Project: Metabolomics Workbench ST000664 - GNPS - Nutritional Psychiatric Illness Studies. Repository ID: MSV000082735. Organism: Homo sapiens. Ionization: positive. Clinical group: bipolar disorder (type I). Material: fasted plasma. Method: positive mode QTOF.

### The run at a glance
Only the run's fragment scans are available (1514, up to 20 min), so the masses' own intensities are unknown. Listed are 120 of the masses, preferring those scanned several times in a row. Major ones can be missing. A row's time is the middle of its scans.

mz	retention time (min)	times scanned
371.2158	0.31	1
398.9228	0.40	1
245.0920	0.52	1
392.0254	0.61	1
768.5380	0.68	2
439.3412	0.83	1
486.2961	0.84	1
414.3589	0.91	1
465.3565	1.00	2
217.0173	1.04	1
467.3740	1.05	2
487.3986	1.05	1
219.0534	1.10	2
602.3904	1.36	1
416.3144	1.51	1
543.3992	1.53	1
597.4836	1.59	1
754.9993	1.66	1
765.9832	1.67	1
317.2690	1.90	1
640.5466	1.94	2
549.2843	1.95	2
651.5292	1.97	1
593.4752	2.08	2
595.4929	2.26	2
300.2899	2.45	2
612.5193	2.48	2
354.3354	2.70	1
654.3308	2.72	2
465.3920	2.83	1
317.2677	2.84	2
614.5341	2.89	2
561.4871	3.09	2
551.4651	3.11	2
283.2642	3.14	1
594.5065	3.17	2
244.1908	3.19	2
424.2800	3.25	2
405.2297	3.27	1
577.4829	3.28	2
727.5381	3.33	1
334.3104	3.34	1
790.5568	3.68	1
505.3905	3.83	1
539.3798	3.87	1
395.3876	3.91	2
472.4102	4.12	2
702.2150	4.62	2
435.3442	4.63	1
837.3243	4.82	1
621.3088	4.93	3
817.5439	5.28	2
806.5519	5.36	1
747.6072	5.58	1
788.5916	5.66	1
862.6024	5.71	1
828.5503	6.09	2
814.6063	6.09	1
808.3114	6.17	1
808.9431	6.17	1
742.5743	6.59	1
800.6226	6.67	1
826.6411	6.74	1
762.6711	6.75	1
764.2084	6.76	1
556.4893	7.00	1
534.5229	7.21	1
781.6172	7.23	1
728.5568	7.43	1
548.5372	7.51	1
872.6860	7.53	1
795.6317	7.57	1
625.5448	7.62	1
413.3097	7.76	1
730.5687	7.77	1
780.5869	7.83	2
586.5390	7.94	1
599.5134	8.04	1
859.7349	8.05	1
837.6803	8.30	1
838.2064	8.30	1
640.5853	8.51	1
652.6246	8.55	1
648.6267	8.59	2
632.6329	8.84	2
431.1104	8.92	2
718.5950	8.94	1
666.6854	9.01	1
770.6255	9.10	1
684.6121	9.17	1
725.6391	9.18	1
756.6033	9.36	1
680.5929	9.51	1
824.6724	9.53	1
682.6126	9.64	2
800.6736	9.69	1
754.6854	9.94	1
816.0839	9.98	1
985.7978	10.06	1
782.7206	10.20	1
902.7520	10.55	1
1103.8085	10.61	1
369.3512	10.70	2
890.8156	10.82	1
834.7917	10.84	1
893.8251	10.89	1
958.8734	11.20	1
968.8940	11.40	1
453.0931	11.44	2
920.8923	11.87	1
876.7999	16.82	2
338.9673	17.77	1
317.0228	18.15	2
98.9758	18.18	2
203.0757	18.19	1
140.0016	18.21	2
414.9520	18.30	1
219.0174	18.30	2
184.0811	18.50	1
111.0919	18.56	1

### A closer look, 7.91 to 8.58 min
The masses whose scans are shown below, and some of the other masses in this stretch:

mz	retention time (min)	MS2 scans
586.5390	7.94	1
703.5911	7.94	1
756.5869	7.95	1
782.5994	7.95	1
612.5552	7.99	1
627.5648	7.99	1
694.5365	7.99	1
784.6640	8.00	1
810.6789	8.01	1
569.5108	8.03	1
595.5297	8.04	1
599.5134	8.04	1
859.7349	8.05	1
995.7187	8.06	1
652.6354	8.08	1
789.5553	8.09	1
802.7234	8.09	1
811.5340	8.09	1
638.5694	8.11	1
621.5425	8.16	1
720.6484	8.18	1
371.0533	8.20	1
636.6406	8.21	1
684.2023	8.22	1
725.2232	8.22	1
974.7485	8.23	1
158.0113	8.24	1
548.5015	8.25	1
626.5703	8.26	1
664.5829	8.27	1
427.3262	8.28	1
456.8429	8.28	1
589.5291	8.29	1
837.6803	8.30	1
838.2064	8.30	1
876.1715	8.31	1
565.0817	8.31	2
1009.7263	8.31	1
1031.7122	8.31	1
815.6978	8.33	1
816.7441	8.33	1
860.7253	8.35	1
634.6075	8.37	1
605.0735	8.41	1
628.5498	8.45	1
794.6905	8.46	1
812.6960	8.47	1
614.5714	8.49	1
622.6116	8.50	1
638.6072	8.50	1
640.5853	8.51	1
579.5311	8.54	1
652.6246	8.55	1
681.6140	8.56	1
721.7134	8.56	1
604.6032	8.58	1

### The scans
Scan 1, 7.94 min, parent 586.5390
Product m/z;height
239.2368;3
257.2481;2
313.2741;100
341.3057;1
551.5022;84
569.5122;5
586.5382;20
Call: [M+NH4]+ of DG 16:0_16:0, C35H68O5 (rule-based lipid annotation). The spectrum gives chain length, not branching or attachment site.

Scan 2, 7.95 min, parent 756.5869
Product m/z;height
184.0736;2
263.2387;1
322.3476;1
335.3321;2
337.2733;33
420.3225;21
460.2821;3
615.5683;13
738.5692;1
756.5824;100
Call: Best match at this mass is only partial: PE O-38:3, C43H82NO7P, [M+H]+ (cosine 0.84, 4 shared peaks). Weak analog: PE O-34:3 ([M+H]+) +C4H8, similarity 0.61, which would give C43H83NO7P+. Formula candidates: C43H83NO7P+ 0.69. The first would be C43H82NO7P as [M+H]+. Neutral losses: C2H8NO4P to 615.5683.

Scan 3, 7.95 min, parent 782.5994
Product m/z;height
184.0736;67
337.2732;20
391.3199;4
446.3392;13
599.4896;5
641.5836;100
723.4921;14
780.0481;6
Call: Ion formula C45H85NO7P+; adduct and structure open.

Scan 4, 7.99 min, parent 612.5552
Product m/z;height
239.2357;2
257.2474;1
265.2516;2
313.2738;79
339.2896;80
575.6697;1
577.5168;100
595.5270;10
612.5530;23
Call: diacylglycerol; DG 16:0_18:1; C37H70O5; [M+NH4]+.

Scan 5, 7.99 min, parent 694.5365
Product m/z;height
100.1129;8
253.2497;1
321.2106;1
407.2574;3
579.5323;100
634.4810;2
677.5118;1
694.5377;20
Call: Ion formula C37H77NO8P+; adduct and structure open.

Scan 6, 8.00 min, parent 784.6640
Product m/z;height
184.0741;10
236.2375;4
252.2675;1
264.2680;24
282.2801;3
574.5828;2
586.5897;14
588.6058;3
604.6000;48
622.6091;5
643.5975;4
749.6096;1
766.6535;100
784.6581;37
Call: Ion C46H90NO8+, likely [M+H]+ of C46H89NO8; structure open.

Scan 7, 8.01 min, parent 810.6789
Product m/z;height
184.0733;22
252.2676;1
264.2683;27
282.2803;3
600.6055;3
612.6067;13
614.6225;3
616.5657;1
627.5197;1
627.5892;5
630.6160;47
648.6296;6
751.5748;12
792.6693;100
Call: Tentatively the lipid HexCer 42:2;O2 (C48H91NO8, [M+H]+).

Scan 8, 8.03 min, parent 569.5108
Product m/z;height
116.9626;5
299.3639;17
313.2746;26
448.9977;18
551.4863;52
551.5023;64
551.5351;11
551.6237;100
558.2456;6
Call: Ion formula C35H69O5+; adduct and structure open.

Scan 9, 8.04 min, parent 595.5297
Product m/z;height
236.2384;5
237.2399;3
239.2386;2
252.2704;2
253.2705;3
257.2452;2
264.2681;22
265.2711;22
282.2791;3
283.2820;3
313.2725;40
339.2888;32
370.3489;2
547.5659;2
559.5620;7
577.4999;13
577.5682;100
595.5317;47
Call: Comes out with scan 4, and together they fit one molecule, C37H70O5, as [M+NH4]+ there and [M+H]+ here. So this ion is probably C37H71O5+.

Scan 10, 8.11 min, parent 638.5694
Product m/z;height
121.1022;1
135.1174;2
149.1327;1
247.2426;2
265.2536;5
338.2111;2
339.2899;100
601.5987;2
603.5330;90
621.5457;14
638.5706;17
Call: DG 18:1_18:1, C39H72O5, [M+NH4]+; diacylglycerol by its class-specific fragments.

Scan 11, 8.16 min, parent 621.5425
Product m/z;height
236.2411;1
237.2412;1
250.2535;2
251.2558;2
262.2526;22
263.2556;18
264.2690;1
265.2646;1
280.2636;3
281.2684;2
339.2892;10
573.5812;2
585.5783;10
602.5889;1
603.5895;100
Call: Appears at about the same time as scan 10, and together they fit one molecule, C39H72O5, as [M+NH4]+ there and [M+H]+ here. That would make the ion C39H73O5+.

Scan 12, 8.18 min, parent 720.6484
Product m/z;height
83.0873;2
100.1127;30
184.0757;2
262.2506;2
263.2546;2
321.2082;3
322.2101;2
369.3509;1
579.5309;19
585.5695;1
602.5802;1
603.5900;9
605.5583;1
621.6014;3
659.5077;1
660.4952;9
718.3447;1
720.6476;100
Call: Ion formula probably C45H86NO5+.
Candidates for C45H85NO5 [M+H]+, with the chance of each: CCCCCCCCC=CCCCCCCCC(=O)OCC(COCCN(CC)CC)OC(=O)CCCCCCCC=CCCCCCCCC 0.25 | not listed 0.75

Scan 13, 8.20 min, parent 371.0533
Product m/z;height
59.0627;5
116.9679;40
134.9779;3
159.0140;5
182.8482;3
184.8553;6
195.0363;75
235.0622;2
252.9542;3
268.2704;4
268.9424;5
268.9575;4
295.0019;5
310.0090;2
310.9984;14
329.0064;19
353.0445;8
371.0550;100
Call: Reads as metal adduct ion.

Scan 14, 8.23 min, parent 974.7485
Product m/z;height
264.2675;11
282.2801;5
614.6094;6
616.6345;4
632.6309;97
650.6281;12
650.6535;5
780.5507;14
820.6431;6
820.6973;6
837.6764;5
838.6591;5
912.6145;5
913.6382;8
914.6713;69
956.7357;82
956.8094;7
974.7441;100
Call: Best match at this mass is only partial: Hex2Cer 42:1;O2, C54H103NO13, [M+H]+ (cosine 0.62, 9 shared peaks).

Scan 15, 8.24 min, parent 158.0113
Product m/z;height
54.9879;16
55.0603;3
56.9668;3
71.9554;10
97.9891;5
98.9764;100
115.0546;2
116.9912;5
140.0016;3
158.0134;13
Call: Reads as inorganic or metal-containing ion.

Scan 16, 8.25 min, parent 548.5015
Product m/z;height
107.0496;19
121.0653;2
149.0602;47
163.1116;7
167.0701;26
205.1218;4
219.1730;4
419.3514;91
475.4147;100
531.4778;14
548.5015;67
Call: Ion formula C35H66NO3+; adduct and structure open. Likely class: Fatty Acyls.

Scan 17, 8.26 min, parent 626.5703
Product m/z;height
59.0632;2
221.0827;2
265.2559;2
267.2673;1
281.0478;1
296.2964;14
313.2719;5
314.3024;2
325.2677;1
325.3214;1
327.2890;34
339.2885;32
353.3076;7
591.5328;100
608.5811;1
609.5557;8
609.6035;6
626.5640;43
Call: diacylglycerol; DG 17:0_18:1; C38H72O5; [M+NH4]+.

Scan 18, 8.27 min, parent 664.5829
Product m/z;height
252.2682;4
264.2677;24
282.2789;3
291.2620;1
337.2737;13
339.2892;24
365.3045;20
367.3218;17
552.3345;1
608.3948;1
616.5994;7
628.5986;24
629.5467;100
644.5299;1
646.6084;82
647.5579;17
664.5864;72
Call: Ion formula C41H78NO5+; adduct and structure open. This scan alone may not settle the call.

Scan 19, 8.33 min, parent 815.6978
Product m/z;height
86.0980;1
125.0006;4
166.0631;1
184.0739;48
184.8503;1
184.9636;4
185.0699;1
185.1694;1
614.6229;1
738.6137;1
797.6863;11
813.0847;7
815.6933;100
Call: sphingomyelin; SM 42:1;O2; C47H95N2O6P; [M+H]+.

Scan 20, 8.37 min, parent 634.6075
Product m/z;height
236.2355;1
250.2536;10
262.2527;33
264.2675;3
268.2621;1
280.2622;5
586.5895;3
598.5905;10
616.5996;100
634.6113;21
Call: Ion formula C41H80NO3+; adduct and structure open.

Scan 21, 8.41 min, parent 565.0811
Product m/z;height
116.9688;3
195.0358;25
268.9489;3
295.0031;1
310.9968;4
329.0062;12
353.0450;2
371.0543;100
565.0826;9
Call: Formula candidates: C16H27N2O16P2+ 0.16.

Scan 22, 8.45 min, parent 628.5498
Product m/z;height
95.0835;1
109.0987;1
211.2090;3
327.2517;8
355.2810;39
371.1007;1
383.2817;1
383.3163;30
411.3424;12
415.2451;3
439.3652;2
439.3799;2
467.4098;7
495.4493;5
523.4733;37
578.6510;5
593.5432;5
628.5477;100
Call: triacylglycerol; TG 34:0; C37H70O6; [M+NH4]+.

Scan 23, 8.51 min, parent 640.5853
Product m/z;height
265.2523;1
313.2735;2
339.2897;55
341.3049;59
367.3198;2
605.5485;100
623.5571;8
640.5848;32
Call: Fragments are those of a diacylglycerol. Mass fits DG 18:0_18:1, C39H74O5, as [M+NH4]+. Double-bond positions are not determined.

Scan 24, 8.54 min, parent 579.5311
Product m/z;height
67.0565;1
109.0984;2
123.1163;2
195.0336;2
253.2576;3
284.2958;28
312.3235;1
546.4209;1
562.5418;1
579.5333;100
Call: Ion formula probably C37H71O4+. This scan alone may not settle the call.

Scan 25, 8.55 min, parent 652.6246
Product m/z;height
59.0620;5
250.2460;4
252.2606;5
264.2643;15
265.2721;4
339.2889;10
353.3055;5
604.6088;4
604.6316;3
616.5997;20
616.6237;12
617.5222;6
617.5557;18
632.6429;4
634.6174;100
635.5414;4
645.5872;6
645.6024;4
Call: Ion C41H82NO4+, likely [M+H]+ of C41H81NO4; structure open. This scan alone may not settle the call.

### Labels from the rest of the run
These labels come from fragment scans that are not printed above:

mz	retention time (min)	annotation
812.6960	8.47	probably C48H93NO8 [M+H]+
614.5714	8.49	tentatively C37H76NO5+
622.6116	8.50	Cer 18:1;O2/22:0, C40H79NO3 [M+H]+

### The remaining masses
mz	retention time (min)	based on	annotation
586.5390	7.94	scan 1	DG 16:0_16:0, C35H68O5 [M+NH4]+
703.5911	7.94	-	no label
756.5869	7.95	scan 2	no label
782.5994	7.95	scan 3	C45H85NO7P+
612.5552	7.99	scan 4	DG 16:0_18:1, C37H70O5 [M+NH4]+
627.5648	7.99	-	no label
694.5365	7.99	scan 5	probably C37H77NO8P+
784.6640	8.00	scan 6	probably C46H89NO8 [M+H]+
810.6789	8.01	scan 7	tentatively HexCer 42:2;O2, C48H91NO8 [M+H]+
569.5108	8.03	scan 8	probably C35H69O5+
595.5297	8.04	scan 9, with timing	probably [M+H]+ of the molecule that gives 612.5552 (DG 16:0_18:1)
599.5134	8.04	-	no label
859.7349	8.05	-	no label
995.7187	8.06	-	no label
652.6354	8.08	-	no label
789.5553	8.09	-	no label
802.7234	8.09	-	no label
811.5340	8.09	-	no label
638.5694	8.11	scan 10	DG 18:1_18:1, C39H72O5 [M+NH4]+
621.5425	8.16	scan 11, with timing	probably [M+H]+ of the molecule that gives 638.5694 (DG 18:1_18:1)
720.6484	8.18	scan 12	tentatively C45H86NO5+
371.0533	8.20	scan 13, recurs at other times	probably a metal adduct ion (perhaps background, or a peak's tail)
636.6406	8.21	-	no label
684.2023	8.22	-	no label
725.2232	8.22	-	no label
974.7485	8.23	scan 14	no label
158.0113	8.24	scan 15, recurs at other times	probably an inorganic or metal-containing ion (perhaps background, or a peak's tail)
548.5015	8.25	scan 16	C35H66NO3+
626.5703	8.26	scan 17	DG 17:0_18:1, C38H72O5 [M+NH4]+
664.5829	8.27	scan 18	probably C41H78NO5+
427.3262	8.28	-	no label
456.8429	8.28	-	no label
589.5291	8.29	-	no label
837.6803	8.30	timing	probably [M+Na]+ of the molecule that gives 815.6978 (SM 42:1;O2)
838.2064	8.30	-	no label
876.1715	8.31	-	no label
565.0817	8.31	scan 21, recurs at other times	no label (perhaps background, or a peak's tail)
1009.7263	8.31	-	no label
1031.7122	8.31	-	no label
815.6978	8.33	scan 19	SM 42:1;O2, C47H95N2O6P [M+H]+
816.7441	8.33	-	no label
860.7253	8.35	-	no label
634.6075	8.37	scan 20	probably C41H80NO3+
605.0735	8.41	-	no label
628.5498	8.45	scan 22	TG 34:0, C37H70O6 [M+NH4]+
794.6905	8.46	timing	probably [M+H-H2O]+ of the molecule that gives 812.6960 (C48H93NO8)
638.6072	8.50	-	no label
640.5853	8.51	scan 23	DG 18:0_18:1, C39H74O5 [M+NH4]+
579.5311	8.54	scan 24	tentatively C37H71O4+
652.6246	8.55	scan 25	probably C41H81NO4 [M+H]+
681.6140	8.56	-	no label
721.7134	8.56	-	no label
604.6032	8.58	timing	probably [M+H-H2O]+ of the molecule that gives 622.6116 (Cer 18:1;O2/22:0)

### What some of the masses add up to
- At 7.99 min, 2 masses probably come from one molecule, DG 16:0_18:1 (C37H70O5): 612.5552 [M+NH4]+ and 595.5297 [M+H]+.
- At 8.11 min, 2 masses probably come from one molecule, DG 18:1_18:1 (C39H72O5): 638.5694 [M+NH4]+ and 621.5425 [M+H]+.
- At 8.33 min, 2 masses probably come from one molecule, SM 42:1;O2 (C47H95N2O6P): 815.6978 [M+H]+ and 837.6803 [M+Na]+.
- At 8.47 min, 2 masses probably come from one molecule, C48H93NO8: 812.6960 [M+H]+ and 794.6905 [M+H-H2O]+.
- At 8.50 min, 2 masses probably come from one molecule, Cer 18:1;O2/22:0 (C40H79NO3): 622.6116 [M+H]+ and 604.6032 [M+H-H2O]+.